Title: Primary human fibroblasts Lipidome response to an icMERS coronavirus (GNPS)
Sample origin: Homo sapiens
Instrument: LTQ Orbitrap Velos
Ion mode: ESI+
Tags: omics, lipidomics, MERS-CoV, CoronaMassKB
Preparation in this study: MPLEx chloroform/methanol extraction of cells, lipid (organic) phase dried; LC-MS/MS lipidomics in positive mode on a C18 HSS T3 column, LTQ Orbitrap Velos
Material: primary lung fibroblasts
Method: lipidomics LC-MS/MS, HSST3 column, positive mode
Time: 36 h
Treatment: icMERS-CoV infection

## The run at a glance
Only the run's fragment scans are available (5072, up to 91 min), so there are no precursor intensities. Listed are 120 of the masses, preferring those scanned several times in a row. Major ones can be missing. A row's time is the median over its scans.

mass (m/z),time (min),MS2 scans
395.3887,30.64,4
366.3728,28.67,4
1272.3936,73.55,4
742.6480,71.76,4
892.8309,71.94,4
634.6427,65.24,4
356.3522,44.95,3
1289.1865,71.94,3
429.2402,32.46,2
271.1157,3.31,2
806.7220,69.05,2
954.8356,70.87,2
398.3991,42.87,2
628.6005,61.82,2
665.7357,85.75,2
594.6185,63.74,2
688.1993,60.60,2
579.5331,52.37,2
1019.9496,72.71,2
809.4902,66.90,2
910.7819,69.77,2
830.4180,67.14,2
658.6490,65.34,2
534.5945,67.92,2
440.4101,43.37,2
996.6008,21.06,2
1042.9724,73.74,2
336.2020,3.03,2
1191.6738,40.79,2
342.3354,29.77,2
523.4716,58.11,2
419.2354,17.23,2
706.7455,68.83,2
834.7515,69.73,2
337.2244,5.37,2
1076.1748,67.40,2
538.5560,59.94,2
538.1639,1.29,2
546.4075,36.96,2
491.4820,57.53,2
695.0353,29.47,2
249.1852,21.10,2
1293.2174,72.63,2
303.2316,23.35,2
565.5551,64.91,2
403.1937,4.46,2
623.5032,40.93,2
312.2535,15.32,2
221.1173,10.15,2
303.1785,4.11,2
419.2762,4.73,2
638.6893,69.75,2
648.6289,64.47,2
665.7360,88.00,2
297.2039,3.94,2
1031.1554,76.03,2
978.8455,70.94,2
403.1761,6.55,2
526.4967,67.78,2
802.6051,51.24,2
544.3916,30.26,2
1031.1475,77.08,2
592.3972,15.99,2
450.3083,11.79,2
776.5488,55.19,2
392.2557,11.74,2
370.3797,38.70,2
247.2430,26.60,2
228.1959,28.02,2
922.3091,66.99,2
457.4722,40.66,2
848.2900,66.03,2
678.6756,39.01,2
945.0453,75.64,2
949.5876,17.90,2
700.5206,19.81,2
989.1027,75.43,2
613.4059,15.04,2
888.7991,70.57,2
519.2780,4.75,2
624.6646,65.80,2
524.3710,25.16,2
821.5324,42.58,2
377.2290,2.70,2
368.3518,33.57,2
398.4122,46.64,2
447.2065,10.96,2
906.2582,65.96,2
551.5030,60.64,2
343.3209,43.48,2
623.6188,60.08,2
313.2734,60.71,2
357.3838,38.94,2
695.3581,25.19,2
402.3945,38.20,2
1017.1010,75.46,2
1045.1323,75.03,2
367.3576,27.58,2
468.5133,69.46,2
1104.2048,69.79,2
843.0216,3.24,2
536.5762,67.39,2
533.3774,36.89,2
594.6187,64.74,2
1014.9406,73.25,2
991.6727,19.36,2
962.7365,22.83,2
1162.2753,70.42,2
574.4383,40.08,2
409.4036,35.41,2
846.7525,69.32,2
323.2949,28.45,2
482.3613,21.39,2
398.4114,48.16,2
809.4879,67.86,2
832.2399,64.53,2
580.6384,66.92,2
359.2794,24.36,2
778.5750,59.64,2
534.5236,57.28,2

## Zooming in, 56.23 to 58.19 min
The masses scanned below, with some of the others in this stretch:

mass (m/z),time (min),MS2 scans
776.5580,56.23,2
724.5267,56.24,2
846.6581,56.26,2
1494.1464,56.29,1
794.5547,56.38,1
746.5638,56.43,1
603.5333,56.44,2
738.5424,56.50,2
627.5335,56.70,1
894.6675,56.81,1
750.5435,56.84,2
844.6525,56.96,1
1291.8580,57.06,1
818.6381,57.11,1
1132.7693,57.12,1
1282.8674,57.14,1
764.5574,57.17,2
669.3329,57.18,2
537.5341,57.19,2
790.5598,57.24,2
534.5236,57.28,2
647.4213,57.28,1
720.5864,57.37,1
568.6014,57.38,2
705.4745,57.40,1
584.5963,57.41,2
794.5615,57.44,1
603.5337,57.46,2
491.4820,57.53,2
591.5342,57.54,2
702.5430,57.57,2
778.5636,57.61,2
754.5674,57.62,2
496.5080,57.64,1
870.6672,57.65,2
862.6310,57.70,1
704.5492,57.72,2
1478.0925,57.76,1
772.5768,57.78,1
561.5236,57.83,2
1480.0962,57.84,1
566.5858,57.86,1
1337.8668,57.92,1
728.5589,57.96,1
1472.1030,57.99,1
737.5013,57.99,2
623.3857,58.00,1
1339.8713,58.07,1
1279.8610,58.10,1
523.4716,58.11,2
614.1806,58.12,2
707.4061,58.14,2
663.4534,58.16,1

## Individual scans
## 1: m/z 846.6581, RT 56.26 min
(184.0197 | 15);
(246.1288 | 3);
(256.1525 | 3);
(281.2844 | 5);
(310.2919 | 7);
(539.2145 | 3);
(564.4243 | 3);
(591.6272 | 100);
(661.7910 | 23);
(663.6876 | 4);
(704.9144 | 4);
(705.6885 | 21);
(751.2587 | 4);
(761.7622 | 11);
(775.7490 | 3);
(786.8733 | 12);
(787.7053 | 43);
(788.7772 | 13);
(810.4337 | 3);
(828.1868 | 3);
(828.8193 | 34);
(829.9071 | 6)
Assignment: Ion formula probably C54H88NO6+. A better scan would help confirm this. Much of the strong signal is not assigned to this ion.

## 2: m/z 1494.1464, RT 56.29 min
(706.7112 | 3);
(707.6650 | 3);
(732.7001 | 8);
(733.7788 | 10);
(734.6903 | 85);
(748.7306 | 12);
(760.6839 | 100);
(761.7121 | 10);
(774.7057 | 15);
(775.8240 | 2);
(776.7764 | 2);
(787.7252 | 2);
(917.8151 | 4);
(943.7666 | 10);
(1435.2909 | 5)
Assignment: Ion formula probably C80H164N2NaO16P2+. Another ion of the same compound would help confirm this. Much of the strong signal is not assigned to this ion.

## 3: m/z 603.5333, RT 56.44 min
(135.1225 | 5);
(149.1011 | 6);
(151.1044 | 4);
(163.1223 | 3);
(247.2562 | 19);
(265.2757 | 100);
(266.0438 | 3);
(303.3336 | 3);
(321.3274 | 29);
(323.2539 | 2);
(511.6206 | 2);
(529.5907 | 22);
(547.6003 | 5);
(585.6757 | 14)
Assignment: The ion is C39H71O4+. A better scan would help confirm this.

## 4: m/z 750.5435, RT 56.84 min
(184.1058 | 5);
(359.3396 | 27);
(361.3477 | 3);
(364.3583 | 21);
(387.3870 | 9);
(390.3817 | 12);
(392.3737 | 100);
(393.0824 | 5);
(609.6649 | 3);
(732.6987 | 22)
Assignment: The ion is C43H77NO7P+. A better scan would help confirm this. Much of the strong signal is not assigned to this ion.

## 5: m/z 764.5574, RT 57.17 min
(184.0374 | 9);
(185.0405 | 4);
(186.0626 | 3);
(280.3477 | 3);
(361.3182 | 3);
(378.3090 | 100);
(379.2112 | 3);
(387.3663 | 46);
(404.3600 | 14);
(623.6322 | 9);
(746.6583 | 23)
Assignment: Ion formula probably C44H79NO7P+. A better scan would help confirm this. Much of the strong signal is not assigned to this ion.

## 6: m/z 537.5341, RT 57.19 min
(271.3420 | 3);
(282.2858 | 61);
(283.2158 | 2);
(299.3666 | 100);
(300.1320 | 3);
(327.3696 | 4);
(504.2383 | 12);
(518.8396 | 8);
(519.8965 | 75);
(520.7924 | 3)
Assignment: The ion is C34H69N2O2+. A better scan would help confirm this. Much of the strong signal is not assigned to this ion.

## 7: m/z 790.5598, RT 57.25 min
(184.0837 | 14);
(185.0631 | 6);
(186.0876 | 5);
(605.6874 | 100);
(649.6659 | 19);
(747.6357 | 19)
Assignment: Ion formula probably C42H81NO10P+. A better scan would help confirm this. Much of the strong signal is not assigned to this ion.

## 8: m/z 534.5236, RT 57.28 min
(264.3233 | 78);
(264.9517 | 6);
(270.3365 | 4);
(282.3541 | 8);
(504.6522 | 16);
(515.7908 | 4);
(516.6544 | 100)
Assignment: The ion is C35H68NO2+. A better scan would help confirm this. Much of the strong signal is not assigned to this ion.

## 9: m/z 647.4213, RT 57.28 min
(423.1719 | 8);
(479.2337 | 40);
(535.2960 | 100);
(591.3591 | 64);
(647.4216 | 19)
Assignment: Precursor loses C4H8 to 591.3591. Ranked ion formulas (unconfirmed): C30H63O14+ 0.31.

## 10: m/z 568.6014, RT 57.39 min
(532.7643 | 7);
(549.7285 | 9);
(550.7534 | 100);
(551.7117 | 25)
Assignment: The ion is C37H78NO2+. A better scan would help confirm this.

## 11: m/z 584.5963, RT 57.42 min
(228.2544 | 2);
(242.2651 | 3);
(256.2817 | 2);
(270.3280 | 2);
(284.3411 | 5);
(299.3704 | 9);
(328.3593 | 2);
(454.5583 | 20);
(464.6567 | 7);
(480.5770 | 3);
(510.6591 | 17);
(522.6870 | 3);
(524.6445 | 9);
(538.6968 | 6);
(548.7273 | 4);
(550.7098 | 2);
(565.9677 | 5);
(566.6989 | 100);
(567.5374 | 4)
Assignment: Likely inorganic or metal-containing ion. A better scan would help confirm this. Estimated probability 0.78.

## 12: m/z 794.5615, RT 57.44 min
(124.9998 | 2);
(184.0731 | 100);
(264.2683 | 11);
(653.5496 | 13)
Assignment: The ion is C45H81NO8P+. Estimated probability 0.99. Class: Glycerophospholipids.
Peak assignments:
  653.5496 = C43H73O4+ (C2H8NO4P lost)
  264.2683 = C18H34N+
  184.0731 = C5H15NO4P+

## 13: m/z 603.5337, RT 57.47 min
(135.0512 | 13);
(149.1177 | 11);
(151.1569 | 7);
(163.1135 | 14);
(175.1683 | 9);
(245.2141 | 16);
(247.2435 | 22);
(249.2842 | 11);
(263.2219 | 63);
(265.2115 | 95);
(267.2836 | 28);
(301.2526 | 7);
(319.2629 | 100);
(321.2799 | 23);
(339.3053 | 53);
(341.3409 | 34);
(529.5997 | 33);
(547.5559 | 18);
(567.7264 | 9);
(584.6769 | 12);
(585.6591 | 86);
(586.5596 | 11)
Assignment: Ion formula probably C39H71O4+.

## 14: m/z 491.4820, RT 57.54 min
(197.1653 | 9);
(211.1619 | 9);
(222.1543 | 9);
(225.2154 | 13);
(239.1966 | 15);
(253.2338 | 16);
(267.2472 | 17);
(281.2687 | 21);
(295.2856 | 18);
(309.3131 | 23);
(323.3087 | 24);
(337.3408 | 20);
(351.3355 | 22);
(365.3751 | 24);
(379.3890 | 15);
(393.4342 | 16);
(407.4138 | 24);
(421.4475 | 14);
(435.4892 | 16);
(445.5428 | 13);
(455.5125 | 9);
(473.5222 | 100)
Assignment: Ion formula probably C33H63O2+. A better scan would help confirm this. Much of the strong signal is not assigned to this ion.

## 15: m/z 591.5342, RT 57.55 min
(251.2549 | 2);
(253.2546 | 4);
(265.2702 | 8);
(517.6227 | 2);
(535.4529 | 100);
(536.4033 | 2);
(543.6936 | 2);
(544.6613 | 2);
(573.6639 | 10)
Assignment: The ion is C38H71O4+. A better scan would help confirm this. Much of the strong signal is not assigned to this ion.

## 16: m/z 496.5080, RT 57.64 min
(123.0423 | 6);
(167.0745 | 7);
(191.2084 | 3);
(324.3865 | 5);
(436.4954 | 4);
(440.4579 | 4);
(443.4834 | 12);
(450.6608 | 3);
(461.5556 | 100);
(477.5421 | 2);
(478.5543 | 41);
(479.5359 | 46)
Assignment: Likely inorganic or metal-containing ion. A better scan would help confirm this. Estimated probability 0.68.

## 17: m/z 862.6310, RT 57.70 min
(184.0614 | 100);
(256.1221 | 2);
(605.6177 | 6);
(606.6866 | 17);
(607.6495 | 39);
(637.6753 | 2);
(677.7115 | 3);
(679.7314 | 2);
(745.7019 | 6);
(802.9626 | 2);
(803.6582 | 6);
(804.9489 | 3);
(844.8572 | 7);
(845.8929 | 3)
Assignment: Ion formula probably C50H89NO8P+. A better scan would help confirm this. Estimated probability 0.73.
Peak assignments:
  184.0614 = C8H10NO4+

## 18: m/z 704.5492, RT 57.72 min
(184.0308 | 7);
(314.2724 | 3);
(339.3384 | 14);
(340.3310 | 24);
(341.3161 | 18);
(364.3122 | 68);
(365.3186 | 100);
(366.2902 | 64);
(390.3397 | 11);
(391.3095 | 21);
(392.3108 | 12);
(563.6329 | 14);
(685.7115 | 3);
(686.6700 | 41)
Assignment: Tentatively the lipid PE O-34:2 (C39H76NO7P, [M+H]+). The selected precursor is its M+2 isotope peak. Estimated probability 0.61.

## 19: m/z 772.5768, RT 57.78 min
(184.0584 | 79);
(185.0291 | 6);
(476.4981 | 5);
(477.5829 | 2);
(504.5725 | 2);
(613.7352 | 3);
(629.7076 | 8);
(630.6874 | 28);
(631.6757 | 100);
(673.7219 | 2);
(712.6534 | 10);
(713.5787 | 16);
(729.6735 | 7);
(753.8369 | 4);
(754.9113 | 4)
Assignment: Ion formula probably C43H81NO8P+. The selected precursor is its M+2 isotope peak.

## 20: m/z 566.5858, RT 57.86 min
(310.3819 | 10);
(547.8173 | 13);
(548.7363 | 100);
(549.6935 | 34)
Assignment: Likely inorganic or metal-containing ion. A better scan would help confirm this. Estimated probability 0.56.

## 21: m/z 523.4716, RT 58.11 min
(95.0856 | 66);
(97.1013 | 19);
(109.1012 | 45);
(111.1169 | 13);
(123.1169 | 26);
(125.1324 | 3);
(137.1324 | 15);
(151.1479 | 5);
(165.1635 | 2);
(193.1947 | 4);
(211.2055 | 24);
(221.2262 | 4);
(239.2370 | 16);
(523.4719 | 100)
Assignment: Ion formula probably C33H63O4+.
Peak assignments:
  523.4719 = precursor
  239.2370 = C16H31O+
  221.2262 = C16H29+
  211.2055 = C14H27O+
  193.1947 = C14H25+
  151.1479 = C11H19+
  137.1324 = C10H17+
  125.1324 = C9H17+
  123.1169 = C9H15+
  111.1169 = C8H15+
  109.1012 = C8H13+
  97.1013 = C7H13+
  95.0856 = C7H11+

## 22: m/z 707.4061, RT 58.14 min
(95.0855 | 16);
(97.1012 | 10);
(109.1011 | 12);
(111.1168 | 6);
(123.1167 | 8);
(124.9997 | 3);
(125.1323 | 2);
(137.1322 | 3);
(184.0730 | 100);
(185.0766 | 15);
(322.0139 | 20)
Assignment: Fragments with one fitting formula: 123.1167 C9H15+, 111.1168 C8H15+, 109.1011 C8H13+, 97.1012 C7H13+, 95.0855 C7H11+.

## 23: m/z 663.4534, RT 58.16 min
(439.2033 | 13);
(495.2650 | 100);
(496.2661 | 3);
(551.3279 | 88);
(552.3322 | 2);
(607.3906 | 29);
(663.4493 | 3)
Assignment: [M+H]+ of C42H63O4P; probably Tris(2,4-di-tert-butylphenyl)phosphate, CC(C)(C)c1ccc(OP(=O)(Oc2ccc(C(C)(C)C)cc2C(C)(C)C)Oc2ccc(C(C)(C)C)cc2C(C)(C)C)c(C(C)(C)C)c1 or a near isomer. Estimated probability 0.75. Class: Organic phosphoric acids and derivatives.
Structure candidates for C42H63O4P [M+H]+, most likely first:
  Tris(2,4-di-tert-butylphenyl)phosphate, CC(C)(C)c1ccc(OP(=O)(Oc2ccc(C(C)(C)C)cc2C(C)(C)C)Oc2ccc(C(C)(C)C)cc2C(C)(C)C)c(C(C)(C)C)c1: 40%
  tris(3,5-ditert-butylphenyl) phosphate, CC(C)(C)c1cc(OP(=O)(Oc2cc(C(C)(C)C)cc(C(C)(C)C)c2)Oc2cc(C(C)(C)C)cc(C(C)(C)C)c2)cc(C(C)(C)C)c1: 4%
  other: 56%
Peak assignments:
  663.4493 = precursor
  607.3906 = C38H56O4P+ (C4H8 lost)
  551.3279 = C34H48O4P+ (C8H16 lost)
  495.2650 = C30H40O4P+ (C12H24 lost)
  439.2033 = C26H32O4P+

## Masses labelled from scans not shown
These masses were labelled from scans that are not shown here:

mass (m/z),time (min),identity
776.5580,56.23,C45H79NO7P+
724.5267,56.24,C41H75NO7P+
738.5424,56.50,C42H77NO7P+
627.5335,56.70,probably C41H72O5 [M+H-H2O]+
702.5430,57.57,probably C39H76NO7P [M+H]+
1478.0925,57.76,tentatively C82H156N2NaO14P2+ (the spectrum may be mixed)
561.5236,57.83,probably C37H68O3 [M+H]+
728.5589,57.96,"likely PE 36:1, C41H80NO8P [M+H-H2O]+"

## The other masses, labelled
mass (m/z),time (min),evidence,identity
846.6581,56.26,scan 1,tentatively C54H88NO6+ (the spectrum may be mixed)
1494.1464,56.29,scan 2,tentatively C80H164N2NaO16P2+ (the spectrum may be mixed)
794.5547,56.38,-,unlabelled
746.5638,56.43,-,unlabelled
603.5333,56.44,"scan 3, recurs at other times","probably C39H71O4+ (perhaps background, or a peak's tail)"
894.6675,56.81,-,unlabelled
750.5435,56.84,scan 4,probably C43H77NO7P+ (the spectrum may be mixed)
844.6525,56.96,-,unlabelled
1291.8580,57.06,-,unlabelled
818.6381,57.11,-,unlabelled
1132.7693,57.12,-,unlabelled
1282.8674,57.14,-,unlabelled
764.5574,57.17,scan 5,tentatively C44H79NO7P+ (the spectrum may be mixed)
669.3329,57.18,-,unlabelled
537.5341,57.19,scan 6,probably C34H69N2O2+ (the spectrum may be mixed)
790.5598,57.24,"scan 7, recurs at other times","tentatively C42H81NO10P+ (the spectrum may be mixed) (perhaps background, or a peak's tail)"
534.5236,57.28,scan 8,probably C35H68NO2+ (the spectrum may be mixed)
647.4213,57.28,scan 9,unlabelled
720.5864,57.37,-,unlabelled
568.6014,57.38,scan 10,probably C37H78NO2+
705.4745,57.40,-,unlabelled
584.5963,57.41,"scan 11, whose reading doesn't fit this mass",unlabelled
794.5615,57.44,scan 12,C45H81NO8P+
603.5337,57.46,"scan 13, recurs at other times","tentatively C39H71O4+ (perhaps background, or a peak's tail)"
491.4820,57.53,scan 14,tentatively C33H63O2+ (the spectrum may be mixed)
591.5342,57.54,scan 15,probably C38H71O4+ (the spectrum may be mixed)
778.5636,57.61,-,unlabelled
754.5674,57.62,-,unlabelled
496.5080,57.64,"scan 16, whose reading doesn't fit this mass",unlabelled
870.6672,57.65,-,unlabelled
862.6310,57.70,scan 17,tentatively C50H89NO8P+
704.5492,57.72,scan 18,perhaps an isotope peak of C39H77NO7P+
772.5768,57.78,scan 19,perhaps an isotope peak of C43H81NO8P+
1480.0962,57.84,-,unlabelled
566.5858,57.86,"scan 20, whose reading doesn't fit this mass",unlabelled
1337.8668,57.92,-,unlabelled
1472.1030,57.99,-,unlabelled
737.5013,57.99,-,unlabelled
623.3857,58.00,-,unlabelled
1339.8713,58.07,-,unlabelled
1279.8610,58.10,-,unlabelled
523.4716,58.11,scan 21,tentatively C33H63O4+
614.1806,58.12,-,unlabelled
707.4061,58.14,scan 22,unlabelled
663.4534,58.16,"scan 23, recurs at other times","likely Tris(2,4-di-tert-butylphenyl)phosphate or an isomer, C42H63O4P [M+H]+, usually a lab contaminant (perhaps background, or a peak's tail)"